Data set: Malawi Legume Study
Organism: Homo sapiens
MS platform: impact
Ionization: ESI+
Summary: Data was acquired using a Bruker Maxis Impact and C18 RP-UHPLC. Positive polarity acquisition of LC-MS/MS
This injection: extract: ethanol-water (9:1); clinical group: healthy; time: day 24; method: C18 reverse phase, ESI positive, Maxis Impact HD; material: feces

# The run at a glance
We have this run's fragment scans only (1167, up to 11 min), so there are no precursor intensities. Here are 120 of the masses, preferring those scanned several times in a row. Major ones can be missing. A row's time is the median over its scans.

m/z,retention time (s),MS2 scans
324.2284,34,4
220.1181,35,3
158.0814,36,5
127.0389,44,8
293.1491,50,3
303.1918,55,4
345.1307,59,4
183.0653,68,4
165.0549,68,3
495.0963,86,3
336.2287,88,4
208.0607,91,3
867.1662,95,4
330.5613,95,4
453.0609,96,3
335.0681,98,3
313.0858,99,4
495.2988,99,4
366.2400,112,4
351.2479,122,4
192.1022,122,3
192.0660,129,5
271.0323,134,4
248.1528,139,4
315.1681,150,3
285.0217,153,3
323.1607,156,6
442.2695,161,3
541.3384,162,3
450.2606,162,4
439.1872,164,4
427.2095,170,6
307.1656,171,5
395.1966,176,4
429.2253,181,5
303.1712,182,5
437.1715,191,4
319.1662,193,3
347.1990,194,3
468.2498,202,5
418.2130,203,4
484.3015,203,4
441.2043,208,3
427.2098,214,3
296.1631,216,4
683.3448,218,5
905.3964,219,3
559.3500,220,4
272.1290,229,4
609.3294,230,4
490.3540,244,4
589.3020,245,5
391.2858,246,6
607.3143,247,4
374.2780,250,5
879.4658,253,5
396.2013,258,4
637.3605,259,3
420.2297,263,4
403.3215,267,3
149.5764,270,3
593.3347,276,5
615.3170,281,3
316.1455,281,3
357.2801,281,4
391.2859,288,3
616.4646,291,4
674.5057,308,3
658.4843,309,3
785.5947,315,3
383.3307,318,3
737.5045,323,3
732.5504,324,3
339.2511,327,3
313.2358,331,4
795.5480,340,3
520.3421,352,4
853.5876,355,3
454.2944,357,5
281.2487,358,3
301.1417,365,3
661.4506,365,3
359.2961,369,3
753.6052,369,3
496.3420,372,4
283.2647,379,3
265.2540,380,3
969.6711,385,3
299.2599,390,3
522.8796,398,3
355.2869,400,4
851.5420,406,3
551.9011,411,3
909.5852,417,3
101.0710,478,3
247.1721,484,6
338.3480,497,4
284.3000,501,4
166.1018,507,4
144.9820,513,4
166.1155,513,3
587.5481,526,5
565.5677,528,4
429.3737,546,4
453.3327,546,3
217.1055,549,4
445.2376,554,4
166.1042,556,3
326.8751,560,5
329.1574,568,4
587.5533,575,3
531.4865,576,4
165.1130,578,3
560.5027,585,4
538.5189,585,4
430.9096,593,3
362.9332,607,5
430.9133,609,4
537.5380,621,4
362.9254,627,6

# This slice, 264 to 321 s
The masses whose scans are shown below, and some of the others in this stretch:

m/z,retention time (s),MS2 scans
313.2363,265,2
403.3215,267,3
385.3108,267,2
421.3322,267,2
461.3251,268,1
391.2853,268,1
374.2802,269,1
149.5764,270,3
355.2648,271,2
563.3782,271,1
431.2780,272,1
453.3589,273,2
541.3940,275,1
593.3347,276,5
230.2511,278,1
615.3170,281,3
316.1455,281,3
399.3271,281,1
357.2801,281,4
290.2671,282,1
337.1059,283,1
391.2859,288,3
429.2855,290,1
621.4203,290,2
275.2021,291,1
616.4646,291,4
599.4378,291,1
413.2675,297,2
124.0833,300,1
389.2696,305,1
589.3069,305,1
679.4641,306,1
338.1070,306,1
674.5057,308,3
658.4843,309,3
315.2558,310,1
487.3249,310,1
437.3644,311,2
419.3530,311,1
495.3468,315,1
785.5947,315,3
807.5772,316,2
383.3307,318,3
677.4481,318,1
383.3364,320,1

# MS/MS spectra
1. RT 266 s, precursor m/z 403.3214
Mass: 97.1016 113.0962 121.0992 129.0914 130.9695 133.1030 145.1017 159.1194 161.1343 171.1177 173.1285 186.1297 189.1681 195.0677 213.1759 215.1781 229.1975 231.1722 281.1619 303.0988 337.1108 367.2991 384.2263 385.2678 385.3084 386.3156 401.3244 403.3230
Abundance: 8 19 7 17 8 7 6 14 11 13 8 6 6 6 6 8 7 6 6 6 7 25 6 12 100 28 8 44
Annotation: Composition C26H43O3+; not identified further.
Annotated peaks:
- 97.1016 C7H13+
- 113.0962 C7H13O+
- 129.0914 C7H13O2+
- 145.1017 C11H13+
- 171.1177 C13H15+
- 215.1781 C16H23+ loss of C10H20O3
- 367.2991 C26H39O+ loss of 2 H2O
- 385.3084 C26H41O2+ loss of H2O
- 403.3230 C26H43O3+ (precursor)

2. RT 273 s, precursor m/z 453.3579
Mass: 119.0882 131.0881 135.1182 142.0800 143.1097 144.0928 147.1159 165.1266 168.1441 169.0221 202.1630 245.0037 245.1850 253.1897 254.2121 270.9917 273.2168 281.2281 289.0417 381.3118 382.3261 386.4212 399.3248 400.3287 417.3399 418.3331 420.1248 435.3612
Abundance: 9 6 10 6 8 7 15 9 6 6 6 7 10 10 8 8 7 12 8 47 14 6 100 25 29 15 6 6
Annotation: Composition C27H49O5+; not identified further.
Annotated peaks:
- 147.1159 C11H15+
- 165.1266 C11H17O+
- 399.3248 C27H43O2+ loss of 3 H2O
- 417.3399 C27H45O3+ loss of 2 H2O

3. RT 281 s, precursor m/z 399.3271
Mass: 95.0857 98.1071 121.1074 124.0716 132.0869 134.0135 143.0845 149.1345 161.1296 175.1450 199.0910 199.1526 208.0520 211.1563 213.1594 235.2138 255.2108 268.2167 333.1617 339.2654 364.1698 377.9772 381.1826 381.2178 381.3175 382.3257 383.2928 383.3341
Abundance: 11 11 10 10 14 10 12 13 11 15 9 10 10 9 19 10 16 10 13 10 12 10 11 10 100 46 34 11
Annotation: Composition C27H43O2+; not identified further. Class: Steroids and steroid derivatives.
Candidates for C27H44O3 [M+H-H2O]+, with the chance of each:
- Calcitriol, C=C1C(=CC=C2CCCC3(C)C2CCC3C(C)CCCC(C)(C)O)CC(O)CC1O 0.25
- Secalciferol, C=C1CCC(O)CC1=CC=C1CCCC2(C)C1CCC2C(C)CCC(O)C(C)(C)O 0.18
- epoxy-7alpha-hydroxycholesterol, CC(CCC1OC1(C)C)C1CCC2C3C(O)C=C4CC(O)CCC4(C)C3CCC12C 0.14
- Tacalcitol, C=C1C(=CC=C2CCCC3(C)C2CCC3C(C)CCC(O)C(C)C)CC(O)CC1O 0.08
- none of these 0.35
Annotated peaks:
- 95.0857 C7H11+
- 143.0845 C11H11+
- 255.2108 C19H27+ loss of C8H16O2
- 381.3175 C27H41O+ loss of H2O
- 383.2928 C26H39O2+ loss of CH4

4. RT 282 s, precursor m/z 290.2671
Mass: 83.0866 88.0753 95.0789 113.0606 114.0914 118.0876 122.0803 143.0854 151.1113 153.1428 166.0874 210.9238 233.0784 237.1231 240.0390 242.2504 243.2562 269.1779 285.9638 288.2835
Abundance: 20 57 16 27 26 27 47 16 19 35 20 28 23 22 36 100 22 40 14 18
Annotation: Fragments with one fitting formula: 122.0803 C4H12NO3+, 88.0753 C4H10NO+, 83.0866 C6H11+.

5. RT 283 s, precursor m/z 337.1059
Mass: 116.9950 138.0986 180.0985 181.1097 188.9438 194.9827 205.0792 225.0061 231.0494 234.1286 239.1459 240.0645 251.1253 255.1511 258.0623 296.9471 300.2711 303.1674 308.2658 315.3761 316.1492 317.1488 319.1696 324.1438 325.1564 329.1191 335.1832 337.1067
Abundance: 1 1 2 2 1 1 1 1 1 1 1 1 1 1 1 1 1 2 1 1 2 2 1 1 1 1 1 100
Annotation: Tentative composition C18H18NaO5+. Another ion of the same compound would help confirm this.

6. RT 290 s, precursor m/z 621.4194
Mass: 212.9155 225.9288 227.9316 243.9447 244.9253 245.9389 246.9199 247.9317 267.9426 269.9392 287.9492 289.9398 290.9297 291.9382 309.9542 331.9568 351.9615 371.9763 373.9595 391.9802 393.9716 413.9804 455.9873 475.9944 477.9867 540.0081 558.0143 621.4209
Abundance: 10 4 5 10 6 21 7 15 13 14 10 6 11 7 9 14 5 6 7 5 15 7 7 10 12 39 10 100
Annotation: Composition C30H62NaO11+; not identified further. Another ion of the same compound would help confirm this. Much of the strong signal is not assigned to this ion.

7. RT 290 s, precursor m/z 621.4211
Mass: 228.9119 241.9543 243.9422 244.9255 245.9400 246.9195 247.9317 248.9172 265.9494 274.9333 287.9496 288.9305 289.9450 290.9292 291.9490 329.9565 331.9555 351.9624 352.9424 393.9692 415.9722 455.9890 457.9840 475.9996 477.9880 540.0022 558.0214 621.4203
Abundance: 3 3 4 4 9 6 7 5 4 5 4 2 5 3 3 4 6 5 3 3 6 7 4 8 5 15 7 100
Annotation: Composition C30H62NaO11+; not identified further. Another ion of the same compound would help confirm this.

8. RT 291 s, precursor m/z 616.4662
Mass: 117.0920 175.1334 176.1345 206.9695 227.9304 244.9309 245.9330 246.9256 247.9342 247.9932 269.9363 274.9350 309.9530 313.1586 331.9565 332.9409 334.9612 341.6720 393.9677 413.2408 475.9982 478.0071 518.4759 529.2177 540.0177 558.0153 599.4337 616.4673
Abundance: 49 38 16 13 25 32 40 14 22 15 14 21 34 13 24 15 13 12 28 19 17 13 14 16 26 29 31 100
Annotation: Composition C30H66NO11+; not identified further. A better scan would help confirm this. Much of the strong signal is not assigned to this ion.

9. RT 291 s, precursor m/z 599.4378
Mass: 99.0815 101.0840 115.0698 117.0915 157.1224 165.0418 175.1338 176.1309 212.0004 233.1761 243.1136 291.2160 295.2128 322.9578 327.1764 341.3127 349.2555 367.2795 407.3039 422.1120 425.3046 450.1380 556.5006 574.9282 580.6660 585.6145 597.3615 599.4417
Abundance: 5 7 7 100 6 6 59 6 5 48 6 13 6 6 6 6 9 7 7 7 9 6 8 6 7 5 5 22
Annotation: Tentatively PPG (10), CC(O)COC(C)COC(C)COC(C)COC(C)COC(C)COC(C)COC(C)COC(C)COC(C)CO (C30H62O11, [M+H]+).
Candidates for C30H62O11 [M+H]+, with the chance of each:
- PPG (10), CC(O)COC(C)COC(C)COC(C)COC(C)COC(C)COC(C)COC(C)COC(C)COC(C)CO 0.51
- CC(O)COC(C)COC(C)COC(C)COC(C)COCC(C)OCC(C)OCC(C)OCC(C)OCC(C)O 0.17
- none of these 0.32
Annotated peaks:
- 99.0815 C6H11O+
- 117.0915 C6H13O2+
- 157.1224 C9H17O2+
- 175.1338 C9H19O3+
- 233.1761 C12H25O4+
- 291.2160 C15H31O5+
- 295.2128 C14H31O6+
- 599.4417 C30H63O11+ (precursor)

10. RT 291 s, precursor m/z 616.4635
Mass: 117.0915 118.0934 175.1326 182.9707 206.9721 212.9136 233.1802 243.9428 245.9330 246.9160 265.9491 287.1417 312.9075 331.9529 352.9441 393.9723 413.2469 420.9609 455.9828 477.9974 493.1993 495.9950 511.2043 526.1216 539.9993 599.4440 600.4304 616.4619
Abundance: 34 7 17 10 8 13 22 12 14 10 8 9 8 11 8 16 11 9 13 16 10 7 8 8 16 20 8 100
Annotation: Elutes with scan 9, and together they fit one molecule, C30H62O11, as [M+H]+ there and [M+NH4]+ here. The ion is then C30H66NO11+.

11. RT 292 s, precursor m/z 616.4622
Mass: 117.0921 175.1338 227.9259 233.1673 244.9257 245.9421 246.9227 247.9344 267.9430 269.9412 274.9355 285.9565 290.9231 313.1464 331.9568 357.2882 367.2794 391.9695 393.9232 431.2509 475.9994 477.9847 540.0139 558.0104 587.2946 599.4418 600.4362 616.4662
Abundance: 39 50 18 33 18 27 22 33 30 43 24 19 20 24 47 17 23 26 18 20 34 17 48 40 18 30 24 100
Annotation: Elutes with scan 9, and the two masses fit one molecule, C30H62O11, as [M+H]+ there and [M+NH4]+ here. That would make the ion C30H66NO11+.

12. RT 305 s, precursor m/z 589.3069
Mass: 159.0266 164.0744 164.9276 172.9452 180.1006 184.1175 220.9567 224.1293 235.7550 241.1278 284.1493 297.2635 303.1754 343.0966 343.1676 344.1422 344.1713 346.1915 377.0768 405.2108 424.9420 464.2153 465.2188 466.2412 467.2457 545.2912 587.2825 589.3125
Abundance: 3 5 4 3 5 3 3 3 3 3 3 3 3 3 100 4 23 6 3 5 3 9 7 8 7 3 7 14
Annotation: C33H41N4O6+; most likely C33H40N4O6 as [M+H]+. No structure assigned. Class: Tetrapyrroles and derivatives. A better scan would help confirm this.
Candidates for C33H40N4O6 [M+H]+, with the chance of each:
- C=CC1=C(C)C(CC2=NC(=Cc3[nH]c(CC4NC(=O)C(C)=C4CC)c(C)c3CCC(=O)O)C(CCC(=O)O)=C2C)NC1=O 0.33
- none of these 0.67
Annotated peaks:
- 346.1915 C22H24N3O+
- 405.2108 C20H29N4O5+ loss of C13H12O
- 464.2153 C26H30N3O5+ loss of C7H11NO
- 465.2188 C30H29N2O3+
- 466.2412 C31H32NO3+ loss of C2H9N3O3

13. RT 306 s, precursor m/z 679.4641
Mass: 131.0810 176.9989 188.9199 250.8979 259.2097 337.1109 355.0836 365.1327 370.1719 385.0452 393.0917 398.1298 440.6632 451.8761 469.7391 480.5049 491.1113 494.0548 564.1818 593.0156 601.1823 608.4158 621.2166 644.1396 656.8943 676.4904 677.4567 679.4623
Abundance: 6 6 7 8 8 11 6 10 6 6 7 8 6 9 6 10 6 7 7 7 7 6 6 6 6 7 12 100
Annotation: Tentative composition C33H68NaO12+. Another ion of the same compound would help confirm this.

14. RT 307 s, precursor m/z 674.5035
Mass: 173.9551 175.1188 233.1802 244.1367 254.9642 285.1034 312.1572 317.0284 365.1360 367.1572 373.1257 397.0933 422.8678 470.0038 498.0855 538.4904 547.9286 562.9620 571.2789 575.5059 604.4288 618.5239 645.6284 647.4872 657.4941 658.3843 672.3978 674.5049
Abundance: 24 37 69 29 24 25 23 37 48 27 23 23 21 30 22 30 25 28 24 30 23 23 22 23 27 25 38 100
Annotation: Tentative composition C33H72NO12+. A better scan would help confirm this. Much of the strong signal is not assigned to this ion.

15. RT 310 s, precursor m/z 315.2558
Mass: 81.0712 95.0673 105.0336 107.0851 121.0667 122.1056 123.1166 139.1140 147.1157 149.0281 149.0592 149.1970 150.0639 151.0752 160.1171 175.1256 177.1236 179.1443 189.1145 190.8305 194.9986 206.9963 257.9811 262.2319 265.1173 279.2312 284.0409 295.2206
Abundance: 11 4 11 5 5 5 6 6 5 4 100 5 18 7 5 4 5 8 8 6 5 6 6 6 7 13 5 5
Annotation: Tentative composition C18H35O4+. A better scan would help confirm this.

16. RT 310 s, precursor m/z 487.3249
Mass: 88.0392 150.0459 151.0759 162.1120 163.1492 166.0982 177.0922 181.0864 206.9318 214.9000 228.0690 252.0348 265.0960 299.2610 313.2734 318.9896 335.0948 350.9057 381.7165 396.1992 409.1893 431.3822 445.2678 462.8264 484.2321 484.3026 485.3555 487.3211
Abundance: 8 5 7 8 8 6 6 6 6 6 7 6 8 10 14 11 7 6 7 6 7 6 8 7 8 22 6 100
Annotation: Fragments with one fitting formula: 163.1492 C12H19+, 88.0392 C3H6NO2+.

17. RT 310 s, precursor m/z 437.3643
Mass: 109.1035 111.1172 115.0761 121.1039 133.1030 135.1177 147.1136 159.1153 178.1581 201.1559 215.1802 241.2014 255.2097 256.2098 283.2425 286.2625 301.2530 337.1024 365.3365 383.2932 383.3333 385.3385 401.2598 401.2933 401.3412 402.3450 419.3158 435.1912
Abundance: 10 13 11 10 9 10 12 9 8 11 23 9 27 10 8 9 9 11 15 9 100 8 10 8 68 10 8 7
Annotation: Tentative composition C27H49O4+.
Candidates for C27H48O4 [M+H]+, with the chance of each:
- 5beta-cholestane-3alpha,7alpha,12alpha,26-tetrol, CC(CO)CCCC(C)C1CCC2C3C(O)CC4CC(O)CCC4(C)C3CC(O)C12C 0.11
- none of these 0.89
Annotated peaks:
- 111.1172 C8H15+
- 115.0761 C6H11O2+
- 135.1177 C10H15+
- 215.1802 C16H23+
- 383.3333 C27H43O+ loss of 3 H2O
- 401.3412 C27H45O2+ loss of 2 H2O

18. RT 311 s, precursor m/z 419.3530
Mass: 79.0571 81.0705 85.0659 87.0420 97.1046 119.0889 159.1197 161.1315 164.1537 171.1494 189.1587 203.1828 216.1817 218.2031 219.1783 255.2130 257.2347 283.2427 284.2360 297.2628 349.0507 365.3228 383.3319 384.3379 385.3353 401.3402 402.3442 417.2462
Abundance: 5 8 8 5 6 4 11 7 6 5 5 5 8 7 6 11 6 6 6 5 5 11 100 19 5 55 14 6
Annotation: C27H47O3+; most likely C27H46O3 as [M+H]+. No structure assigned.
Candidates for C27H46O3 [M+H]+, with the chance of each:
- 24S,25-dihydroxycholesterol, CC(CCC(O)C(C)(C)O)C1CCC2C3CC=C4CC(O)CCC4(C)C3CCC12C 0.10
- Secosterol-B, CC(C)CCCC(C)C1CCC2C3C(CCC12C)C1(C)CCC(O)CC1(O)C3C=O 0.05
- none of these 0.85
Annotated peaks:
- 81.0705 C6H9+
- 85.0659 C5H9O+
- 161.1315 C12H17+
- 365.3228 C27H41+ loss of 3 H2O
- 383.3319 C27H43O+ loss of 2 H2O
- 401.3402 C27H45O2+ loss of H2O

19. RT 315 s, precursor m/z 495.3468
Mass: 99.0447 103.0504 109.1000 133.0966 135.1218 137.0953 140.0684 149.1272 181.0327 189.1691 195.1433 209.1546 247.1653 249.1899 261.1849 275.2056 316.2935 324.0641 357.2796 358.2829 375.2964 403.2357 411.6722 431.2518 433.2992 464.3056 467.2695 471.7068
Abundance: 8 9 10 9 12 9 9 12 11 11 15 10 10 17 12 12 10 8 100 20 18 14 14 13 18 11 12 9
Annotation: Tentative composition C30H48NaO4+. A better scan would help confirm this. Much of the strong signal is not assigned to this ion.

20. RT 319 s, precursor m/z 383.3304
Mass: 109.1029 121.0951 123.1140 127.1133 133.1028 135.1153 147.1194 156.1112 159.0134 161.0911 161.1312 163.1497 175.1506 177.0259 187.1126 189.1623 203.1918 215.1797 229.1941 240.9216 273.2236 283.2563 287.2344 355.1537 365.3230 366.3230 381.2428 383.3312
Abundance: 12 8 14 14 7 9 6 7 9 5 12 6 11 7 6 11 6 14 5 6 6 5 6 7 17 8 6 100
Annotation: Tentative composition C27H43O+. A better scan would help confirm this.

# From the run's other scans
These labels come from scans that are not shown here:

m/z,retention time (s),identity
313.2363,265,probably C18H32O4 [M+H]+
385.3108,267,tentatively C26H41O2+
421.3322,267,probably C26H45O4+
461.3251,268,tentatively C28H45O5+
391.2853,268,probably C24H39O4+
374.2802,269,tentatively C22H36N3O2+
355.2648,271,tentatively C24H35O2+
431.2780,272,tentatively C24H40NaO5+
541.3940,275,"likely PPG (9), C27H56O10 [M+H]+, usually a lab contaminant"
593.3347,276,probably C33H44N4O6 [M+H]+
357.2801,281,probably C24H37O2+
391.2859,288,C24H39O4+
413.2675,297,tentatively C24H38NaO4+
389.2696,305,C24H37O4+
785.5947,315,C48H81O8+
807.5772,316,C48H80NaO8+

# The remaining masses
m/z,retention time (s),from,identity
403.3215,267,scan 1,C26H43O3+
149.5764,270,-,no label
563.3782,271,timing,"probably [M+Na]+ of the molecule that gives 541.3940 (likely PPG (9)), usually a lab contaminant"
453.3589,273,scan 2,C27H49O5+
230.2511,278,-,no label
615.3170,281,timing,probably [M+Na]+ of the molecule that gives 593.3347 (C33H44N4O6)
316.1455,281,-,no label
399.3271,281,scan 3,C27H43O2+
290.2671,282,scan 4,no label
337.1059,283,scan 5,tentatively C18H18NaO5+
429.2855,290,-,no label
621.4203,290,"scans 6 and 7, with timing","probably [M+Na]+ of the molecule that gives 599.4378 (tentatively PPG (10)), usually a lab contaminant"
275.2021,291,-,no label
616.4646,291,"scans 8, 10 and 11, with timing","probably [M+NH4]+ of the molecule that gives 599.4378 (tentatively PPG (10)), usually a lab contaminant"
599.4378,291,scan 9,"tentatively PPG (10), C30H62O11 [M+H]+, usually a lab contaminant"
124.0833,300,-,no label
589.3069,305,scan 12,probably C33H40N4O6 [M+H]+
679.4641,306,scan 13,tentatively C33H68NaO12+
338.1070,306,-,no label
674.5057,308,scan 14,tentatively C33H72NO12+ (the spectrum may be mixed)
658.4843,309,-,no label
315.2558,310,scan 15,tentatively C18H35O4+
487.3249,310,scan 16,no label
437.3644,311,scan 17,tentatively C27H49O4+
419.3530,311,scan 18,probably C27H46O3 [M+H]+
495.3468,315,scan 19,tentatively C30H48NaO4+ (the spectrum may be mixed)
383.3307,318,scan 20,tentatively C27H43O+
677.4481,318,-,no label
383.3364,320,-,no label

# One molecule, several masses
- At 275 s, 2 masses probably come from one molecule, likely PPG (9) (C27H56O10), usually a lab contaminant: 541.3940 [M+H]+ and 563.3782 [M+Na]+.
- At 276 s, 2 masses probably come from one molecule, C33H44N4O6: 593.3347 [M+H]+ and 615.3170 [M+Na]+.
- At 291 s, 3 masses probably come from one molecule, tentatively PPG (10) (C30H62O11), usually a lab contaminant: 599.4378 [M+H]+, 621.4203 [M+Na]+ and 616.4646 [M+NH4]+.